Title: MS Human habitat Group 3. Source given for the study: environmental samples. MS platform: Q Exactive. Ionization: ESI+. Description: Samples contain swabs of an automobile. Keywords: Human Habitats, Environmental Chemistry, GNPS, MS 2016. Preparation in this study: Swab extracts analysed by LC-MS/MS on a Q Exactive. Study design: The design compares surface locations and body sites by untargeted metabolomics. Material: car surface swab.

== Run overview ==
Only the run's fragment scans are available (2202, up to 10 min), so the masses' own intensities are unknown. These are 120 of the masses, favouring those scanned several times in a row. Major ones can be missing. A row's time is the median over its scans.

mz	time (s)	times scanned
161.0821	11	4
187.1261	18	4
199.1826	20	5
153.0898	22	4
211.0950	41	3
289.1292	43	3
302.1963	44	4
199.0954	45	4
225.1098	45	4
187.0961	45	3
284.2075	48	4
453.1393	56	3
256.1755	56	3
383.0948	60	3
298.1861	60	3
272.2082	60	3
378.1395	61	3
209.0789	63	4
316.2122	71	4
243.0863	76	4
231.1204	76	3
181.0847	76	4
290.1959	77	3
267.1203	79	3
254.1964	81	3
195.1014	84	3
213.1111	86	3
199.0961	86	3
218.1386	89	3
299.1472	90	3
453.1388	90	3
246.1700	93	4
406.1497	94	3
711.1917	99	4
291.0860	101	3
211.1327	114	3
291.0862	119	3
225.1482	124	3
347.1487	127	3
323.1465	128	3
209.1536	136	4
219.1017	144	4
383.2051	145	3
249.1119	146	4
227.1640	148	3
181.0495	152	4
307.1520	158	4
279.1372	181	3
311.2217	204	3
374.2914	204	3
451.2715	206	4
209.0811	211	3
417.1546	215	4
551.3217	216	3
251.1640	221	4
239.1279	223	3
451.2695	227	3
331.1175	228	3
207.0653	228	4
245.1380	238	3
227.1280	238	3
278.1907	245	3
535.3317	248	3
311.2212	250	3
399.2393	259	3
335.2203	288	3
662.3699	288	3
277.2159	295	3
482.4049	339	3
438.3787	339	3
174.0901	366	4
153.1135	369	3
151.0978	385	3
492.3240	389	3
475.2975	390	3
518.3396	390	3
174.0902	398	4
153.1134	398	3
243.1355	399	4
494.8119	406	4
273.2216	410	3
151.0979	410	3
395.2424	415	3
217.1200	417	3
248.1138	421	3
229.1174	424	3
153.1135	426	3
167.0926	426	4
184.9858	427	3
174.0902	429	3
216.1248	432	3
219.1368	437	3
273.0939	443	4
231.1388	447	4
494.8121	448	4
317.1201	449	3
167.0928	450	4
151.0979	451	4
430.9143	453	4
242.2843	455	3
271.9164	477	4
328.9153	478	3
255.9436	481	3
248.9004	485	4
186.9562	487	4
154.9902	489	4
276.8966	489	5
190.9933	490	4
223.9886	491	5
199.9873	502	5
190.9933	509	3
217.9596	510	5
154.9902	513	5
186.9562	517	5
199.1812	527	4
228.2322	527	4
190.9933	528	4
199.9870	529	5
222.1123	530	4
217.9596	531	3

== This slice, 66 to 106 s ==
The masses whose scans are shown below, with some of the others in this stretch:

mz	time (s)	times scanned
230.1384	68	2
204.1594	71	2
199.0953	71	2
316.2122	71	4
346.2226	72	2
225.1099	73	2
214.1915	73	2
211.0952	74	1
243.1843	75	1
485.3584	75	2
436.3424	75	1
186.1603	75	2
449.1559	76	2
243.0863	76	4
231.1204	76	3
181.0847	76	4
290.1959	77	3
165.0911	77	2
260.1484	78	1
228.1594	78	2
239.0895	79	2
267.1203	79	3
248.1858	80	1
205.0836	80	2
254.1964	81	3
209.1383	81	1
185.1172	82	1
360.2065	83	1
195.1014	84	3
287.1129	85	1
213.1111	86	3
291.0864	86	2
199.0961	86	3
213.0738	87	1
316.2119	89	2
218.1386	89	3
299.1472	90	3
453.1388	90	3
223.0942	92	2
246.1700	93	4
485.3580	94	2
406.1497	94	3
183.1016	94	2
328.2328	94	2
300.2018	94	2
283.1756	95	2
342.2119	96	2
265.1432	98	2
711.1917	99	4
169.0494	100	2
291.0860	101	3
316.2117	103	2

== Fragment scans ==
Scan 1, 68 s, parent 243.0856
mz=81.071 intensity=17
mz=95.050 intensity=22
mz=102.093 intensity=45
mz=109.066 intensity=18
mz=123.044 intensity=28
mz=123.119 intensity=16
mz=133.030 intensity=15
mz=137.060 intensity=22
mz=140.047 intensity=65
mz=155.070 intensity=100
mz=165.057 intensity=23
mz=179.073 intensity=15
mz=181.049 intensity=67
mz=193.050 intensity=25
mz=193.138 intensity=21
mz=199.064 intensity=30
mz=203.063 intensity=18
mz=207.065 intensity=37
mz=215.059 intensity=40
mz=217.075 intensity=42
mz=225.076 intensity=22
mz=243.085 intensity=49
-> Tentatively 2,3-dihydroxy-1-(4-hydroxy-3,5-dimethoxyphenyl)propan-1-one, COc1cc(C(=O)C(O)CO)cc(OC)c1O (C11H14O6, [M+H]+).

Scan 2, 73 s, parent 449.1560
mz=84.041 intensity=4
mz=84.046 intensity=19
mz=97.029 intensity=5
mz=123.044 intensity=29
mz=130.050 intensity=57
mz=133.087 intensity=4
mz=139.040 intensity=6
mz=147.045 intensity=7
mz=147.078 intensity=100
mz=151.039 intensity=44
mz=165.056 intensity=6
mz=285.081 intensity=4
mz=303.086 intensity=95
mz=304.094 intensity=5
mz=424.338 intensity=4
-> Ion C21H25N2O9+, likely [M+H]+ of C21H24N2O9; structure open. Estimated probability 0.87.
Structure candidates for C21H24N2O9 [M+H]+, most likely first:
- NC(=O)CCC(NCc1c(O)cc(O)c2c1OC(c1ccc(O)c(O)c1)C(O)C2)C(=O)O (in silico), p=15%
- none of these, p=85%
Peak formulas, by exact mass:
- 303.086: C16H15O6+
- 151.039: C8H7O3+
- 139.040: C7H7O3+
- 130.050: C5H8NO3+
- 123.044: C7H7O2+
- 97.029: C5H5O2+

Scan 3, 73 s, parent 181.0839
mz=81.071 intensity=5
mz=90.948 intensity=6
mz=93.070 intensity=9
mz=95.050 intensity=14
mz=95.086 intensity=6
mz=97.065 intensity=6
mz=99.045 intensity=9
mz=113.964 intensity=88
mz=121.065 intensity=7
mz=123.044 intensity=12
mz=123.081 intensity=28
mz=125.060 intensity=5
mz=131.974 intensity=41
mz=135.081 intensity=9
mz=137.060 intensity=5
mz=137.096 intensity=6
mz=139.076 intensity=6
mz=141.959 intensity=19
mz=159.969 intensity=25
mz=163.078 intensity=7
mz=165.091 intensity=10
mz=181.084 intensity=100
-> Composition C8H14NaO3+; not identified further. Another ion of the same compound would help confirm this. Some main peaks are unassigned, so the spectrum may be mixed.

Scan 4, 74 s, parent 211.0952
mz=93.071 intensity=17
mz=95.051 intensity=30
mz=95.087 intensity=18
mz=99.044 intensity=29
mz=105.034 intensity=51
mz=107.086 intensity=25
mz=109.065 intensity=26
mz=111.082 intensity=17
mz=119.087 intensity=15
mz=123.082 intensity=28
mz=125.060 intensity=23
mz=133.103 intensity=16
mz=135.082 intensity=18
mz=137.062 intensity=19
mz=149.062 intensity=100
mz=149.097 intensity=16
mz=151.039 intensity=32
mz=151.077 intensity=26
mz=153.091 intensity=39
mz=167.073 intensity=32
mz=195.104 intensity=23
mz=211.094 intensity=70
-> Low-mass fragments fit 125.060 C7H9O2+, 109.065 C7H9O+, 107.086 C8H11+, 99.044 C5H7O2+.

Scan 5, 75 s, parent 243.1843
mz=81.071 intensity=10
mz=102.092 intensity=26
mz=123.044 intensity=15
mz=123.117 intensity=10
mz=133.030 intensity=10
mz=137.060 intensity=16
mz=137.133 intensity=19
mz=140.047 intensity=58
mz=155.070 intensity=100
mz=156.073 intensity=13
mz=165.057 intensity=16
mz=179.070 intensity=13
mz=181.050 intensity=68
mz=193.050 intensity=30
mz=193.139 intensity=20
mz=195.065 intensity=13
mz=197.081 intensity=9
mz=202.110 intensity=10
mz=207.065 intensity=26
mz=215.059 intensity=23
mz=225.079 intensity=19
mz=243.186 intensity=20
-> Low-mass fragments fit 137.133 C10H17+, 123.117 C9H15+, 81.071 C6H9+.

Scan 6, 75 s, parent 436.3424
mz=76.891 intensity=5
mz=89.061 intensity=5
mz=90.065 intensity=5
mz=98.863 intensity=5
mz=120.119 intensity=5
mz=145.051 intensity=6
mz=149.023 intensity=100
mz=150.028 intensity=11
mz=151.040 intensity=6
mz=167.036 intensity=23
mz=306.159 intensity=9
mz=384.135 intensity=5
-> Best ion formula, uncertain: C26H46NO4+. This scan alone may not settle the call. Estimated probability 0.88.
Structure candidates for C26H42O4 [M+NH4]+, most likely first:
- Dinonyl phthalate, CCCCCCCCCOC(=O)c1ccccc1C(=O)OCCCCCCCCC, p=16%
- Octyl decyl phthalate, CCCCCCCCCCOC(=O)c1ccccc1C(=O)OCCCCCCCC, p=6%
- bis(2-ethylheptyl) benzene-1,2-dicarboxylate, CCCCCC(CC)COC(=O)c1ccccc1C(=O)OCC(CC)CCCCC, p=3%
- 2-octadecoxycarbonylbenzoic acid, CCCCCCCCCCCCCCCCCCOC(=O)c1ccccc1C(=O)O, p=3%
- none of these, p=72%
Peak formulas, by exact mass:
- 149.023: C8H5O3+

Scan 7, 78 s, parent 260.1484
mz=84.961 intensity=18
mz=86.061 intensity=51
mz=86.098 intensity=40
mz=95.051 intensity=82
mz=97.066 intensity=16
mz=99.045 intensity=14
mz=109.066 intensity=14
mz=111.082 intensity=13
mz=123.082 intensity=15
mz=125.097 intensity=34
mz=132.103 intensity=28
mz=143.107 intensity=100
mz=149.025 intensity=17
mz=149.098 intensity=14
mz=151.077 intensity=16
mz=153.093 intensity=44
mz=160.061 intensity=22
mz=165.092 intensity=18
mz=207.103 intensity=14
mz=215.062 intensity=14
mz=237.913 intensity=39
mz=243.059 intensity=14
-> Best ion formula, uncertain: C12H22NO5+. This scan alone may not settle the call.

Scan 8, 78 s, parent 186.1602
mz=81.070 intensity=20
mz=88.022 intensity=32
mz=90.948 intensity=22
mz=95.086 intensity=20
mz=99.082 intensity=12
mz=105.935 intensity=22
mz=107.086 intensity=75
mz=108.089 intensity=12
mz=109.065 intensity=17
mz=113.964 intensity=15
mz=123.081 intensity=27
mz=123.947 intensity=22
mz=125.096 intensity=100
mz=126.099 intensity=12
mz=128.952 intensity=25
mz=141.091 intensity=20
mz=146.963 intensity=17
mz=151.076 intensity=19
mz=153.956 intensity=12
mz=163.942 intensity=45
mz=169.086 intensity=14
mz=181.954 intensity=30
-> Low-mass fragments fit 95.086 C7H11+, 81.070 C6H9+.

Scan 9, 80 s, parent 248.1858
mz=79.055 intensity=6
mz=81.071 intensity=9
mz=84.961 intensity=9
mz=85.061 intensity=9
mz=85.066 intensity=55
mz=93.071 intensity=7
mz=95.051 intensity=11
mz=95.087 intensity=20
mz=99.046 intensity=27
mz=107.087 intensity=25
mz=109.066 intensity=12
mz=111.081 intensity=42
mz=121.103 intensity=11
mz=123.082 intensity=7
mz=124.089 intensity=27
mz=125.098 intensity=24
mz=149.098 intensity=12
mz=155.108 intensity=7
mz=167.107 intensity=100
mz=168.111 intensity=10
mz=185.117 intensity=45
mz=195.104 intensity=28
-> Best ion formula, uncertain: C12H26NO4+.

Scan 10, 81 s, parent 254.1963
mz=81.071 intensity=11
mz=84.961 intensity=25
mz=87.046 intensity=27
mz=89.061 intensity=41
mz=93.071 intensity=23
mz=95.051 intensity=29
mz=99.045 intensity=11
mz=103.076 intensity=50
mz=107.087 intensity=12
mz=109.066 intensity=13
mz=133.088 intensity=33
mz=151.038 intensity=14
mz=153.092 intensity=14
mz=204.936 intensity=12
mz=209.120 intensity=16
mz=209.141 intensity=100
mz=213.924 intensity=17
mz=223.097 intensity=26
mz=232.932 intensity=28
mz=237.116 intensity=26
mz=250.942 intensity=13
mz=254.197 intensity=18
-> Best ion formula, uncertain: C11H28NO5+. This scan alone may not settle the call. Some main peaks are unassigned, so the spectrum may be mixed.

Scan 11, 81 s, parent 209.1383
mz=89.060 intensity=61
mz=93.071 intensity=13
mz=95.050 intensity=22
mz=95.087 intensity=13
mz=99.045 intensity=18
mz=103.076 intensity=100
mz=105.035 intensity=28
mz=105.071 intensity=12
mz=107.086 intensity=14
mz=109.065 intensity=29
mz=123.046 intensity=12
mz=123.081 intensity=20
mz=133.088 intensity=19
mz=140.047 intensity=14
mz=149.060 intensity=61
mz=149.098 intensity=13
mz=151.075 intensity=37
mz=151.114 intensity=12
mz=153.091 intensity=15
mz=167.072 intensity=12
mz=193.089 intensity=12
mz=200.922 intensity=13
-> Composition C9H21O5+; not identified further. This scan alone may not settle the call.

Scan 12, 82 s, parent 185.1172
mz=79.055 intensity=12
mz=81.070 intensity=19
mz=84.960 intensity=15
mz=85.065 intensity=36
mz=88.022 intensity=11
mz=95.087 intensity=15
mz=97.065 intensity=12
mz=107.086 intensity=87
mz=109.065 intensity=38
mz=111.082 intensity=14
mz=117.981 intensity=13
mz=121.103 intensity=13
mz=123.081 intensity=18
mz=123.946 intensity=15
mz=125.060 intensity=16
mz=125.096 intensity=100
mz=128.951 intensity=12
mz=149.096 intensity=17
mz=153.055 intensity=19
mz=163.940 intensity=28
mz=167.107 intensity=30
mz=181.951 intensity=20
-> Ion C10H17O3+, likely [M+H]+ of C10H16O3; structure open. Estimated probability 0.89.
Structure candidates for C10H16O3 [M+H]+, most likely first:
- 3-isopropenyl-6-oxoheptanoic acid, C=C(C)C(CCC(C)=O)CC(=O)O, p=14%
- none of these, p=86%
Peak formulas, by exact mass:
- 167.107: C10H15O2+
- 149.096: C10H13O+
- 125.060: C7H9O2+
- 109.065: C7H9O+
- 107.086: C8H11+
- 97.065: C6H9O+
- 85.065: C5H9O+
- 81.070: C6H9+
- 79.055: C6H7+

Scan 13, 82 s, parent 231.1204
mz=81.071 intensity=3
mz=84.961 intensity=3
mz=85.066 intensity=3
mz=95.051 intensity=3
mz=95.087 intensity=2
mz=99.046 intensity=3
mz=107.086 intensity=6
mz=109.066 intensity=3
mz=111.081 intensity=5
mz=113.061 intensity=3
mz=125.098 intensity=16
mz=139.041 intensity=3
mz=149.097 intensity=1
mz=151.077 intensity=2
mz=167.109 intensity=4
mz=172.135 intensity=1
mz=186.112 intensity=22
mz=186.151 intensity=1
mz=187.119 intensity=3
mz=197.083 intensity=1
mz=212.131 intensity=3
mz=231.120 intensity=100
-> Composition C9H20NaO5+; not identified further. Another ion of the same compound would help confirm this.

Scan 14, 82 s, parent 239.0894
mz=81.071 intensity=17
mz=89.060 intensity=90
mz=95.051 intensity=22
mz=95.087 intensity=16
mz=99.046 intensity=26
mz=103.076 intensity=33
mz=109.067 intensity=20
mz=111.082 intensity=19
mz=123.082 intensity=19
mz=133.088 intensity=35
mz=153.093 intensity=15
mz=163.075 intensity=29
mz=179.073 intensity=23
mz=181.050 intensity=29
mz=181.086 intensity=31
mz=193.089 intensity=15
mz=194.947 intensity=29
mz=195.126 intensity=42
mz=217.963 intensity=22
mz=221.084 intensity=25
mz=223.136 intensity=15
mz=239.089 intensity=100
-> Composition C10H16NaO5+; not identified further. This scan alone may not settle the call.

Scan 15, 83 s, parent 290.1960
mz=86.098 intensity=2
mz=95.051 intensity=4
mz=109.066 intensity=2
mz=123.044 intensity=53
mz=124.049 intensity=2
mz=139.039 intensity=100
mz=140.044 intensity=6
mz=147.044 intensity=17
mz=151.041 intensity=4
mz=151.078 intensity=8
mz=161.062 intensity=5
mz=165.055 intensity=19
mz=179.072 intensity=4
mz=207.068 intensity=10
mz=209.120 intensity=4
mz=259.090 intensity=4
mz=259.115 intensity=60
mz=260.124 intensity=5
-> Unassigned.

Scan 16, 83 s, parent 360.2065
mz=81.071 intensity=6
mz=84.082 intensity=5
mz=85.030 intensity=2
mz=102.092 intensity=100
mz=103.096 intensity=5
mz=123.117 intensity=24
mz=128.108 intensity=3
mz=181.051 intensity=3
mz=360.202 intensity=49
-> Low-mass fragments fit 123.117 C9H15+, 102.092 C5H12NO+.

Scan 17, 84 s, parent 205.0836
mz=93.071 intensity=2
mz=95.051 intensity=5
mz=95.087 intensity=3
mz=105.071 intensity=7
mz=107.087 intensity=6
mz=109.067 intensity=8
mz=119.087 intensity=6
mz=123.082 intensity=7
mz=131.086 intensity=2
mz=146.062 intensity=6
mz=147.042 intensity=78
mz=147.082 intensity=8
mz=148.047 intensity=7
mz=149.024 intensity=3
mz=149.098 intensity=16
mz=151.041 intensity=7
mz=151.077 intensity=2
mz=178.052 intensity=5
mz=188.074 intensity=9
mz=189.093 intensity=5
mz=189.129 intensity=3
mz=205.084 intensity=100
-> Ion C10H14NaO3+, likely [M+Na]+ of C10H14O3; structure open. Another ion of the same compound would help confirm this. Estimated probability 0.76.
Peak formulas, by exact mass:
- 205.084: C10H14NaO3+ (precursor)
- 147.042: C7H8NaO2+

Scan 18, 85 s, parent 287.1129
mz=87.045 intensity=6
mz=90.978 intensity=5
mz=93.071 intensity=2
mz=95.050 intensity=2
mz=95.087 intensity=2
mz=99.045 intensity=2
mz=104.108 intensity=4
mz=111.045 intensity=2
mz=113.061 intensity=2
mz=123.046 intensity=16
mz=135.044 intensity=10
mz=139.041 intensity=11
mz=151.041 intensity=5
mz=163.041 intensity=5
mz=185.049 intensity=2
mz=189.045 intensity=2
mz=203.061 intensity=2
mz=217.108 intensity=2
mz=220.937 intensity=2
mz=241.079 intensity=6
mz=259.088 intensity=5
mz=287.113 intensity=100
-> Best ion formula, uncertain: C13H19O7+. This scan alone may not settle the call.

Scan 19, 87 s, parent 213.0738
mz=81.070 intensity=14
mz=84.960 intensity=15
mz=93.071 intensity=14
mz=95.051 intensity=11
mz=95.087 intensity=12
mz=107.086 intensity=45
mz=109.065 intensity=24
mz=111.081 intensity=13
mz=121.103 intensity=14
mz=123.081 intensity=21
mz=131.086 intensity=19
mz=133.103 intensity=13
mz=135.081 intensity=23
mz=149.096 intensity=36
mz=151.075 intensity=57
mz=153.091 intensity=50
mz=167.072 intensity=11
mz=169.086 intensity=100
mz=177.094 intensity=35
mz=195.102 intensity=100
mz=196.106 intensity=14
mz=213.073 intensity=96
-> Best ion formula, uncertain: C8H14NaO5+. Another ion of the same compound would help confirm this. Some main peaks are unassigned, so the spectrum may be mixed.

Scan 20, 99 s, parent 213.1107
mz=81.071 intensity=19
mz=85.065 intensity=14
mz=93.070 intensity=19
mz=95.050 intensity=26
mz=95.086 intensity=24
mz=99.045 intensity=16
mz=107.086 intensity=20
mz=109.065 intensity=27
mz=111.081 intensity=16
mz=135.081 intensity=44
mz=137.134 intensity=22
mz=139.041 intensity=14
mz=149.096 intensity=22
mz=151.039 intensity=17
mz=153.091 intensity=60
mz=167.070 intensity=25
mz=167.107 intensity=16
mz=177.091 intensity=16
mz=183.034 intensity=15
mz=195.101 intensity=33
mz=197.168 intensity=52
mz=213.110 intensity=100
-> Neutral losses: H2O to 195.101, C2H6O to 167.070, C2H4O2 to 153.091, CH2O2 + H2O to 149.096. Low-mass fragments fit 149.096 C10H13O+, 111.081 C7H11O+, 109.065 C7H9O+, 107.086 C8H11+, 99.045 C5H7O2+, 95.086 C7H11+, 95.050 C6H7O+, 93.070 C7H9+, 85.065 C5H9O+.

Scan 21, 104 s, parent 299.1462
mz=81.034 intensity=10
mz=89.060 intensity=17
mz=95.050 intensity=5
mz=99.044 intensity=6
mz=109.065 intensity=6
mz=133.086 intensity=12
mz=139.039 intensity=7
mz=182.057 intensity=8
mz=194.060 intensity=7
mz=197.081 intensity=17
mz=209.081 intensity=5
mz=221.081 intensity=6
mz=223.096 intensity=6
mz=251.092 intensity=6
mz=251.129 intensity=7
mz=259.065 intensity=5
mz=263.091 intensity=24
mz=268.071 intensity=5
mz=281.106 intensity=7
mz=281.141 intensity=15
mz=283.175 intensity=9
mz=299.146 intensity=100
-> Low-mass fragments fit 133.086 C6H13O3+, 109.065 C7H9O+, 99.044 C5H7O2+, 95.050 C6H7O+, 89.060 C4H9O2+, 81.034 C5H5O+. Often a marker: 133.086 (polyethylene glycol unit), 89.060 (polyethylene glycol unit); isomers are possible.

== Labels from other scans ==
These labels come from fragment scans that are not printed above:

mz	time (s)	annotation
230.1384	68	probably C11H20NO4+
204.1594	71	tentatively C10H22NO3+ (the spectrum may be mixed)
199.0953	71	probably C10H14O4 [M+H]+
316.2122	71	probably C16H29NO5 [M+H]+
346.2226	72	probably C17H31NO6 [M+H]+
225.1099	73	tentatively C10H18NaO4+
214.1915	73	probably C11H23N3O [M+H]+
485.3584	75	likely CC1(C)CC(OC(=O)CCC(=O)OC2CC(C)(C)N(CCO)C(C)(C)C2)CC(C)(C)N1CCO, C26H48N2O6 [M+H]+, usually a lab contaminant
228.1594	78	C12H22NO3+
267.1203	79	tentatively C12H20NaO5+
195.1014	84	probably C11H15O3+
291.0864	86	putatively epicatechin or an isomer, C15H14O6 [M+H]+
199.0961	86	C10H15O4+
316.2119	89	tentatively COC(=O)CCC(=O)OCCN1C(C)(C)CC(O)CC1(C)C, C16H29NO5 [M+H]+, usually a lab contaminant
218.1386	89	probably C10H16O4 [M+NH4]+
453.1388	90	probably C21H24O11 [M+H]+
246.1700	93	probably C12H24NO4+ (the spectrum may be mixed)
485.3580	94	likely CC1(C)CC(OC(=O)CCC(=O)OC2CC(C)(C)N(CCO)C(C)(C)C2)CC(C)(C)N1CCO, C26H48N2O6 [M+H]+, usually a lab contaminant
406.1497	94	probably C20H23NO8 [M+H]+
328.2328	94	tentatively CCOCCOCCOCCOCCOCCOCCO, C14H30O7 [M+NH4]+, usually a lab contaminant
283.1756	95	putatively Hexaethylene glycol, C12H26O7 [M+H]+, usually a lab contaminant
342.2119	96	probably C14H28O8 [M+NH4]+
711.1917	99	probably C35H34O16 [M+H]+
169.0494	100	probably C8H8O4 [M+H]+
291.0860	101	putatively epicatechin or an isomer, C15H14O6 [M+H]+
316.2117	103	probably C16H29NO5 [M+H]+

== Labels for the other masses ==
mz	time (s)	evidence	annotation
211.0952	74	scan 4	unknown
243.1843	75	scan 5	unknown
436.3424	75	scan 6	tentatively C26H46NO4+
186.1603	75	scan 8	unknown
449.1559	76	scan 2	probably C21H24N2O9 [M+H]+
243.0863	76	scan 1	tentatively 2,3-dihydroxy-1-(4-hydroxy-3,5-dimethoxyphenyl)propan-1-one, C11H14O6 [M+H]+
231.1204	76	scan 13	probably C9H20NaO5+
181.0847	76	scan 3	probably C8H14NaO3+ (the spectrum may be mixed)
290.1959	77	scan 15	unknown
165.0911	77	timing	probably [M+H-H2O]+ of the molecule that gives 205.0836 (C10H14O3)
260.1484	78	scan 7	tentatively C12H22NO5+
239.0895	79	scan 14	probably C10H16NaO5+
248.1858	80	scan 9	tentatively C12H26NO4+
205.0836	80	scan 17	probably C10H14O3 [M+Na]+
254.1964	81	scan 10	tentatively C11H28NO5+ (the spectrum may be mixed)
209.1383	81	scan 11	probably C9H21O5+
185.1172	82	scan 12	probably C10H16O3 [M+H]+
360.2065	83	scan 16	unknown
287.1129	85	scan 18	tentatively C13H19O7+
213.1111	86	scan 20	unknown
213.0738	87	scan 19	tentatively C8H14NaO5+ (the spectrum may be mixed)
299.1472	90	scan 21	unknown
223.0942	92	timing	probably [M+Na]+ of the molecule that gives 218.1386 (C10H16O4)
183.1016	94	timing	probably [M+H-H2O]+ of the molecule that gives 218.1386 (C10H16O4)
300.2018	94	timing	probably [M+NH4]+ of the molecule that gives 283.1756 (putatively Hexaethylene glycol), usually a lab contaminant
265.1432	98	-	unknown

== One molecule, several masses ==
- At 80 s, 2 masses probably come from one molecule, C10H14O3: 205.0836 [M+Na]+ and 165.0911 [M+H-H2O]+.
- At 89 s, 3 masses probably come from one molecule, C10H16O4: 218.1386 [M+NH4]+, 223.0942 [M+Na]+ and 183.1016 [M+H-H2O]+.
- At 95 s, 2 masses probably come from one molecule, putatively Hexaethylene glycol (C12H26O7), usually a lab contaminant: 283.1756 [M+H]+ and 300.2018 [M+NH4]+.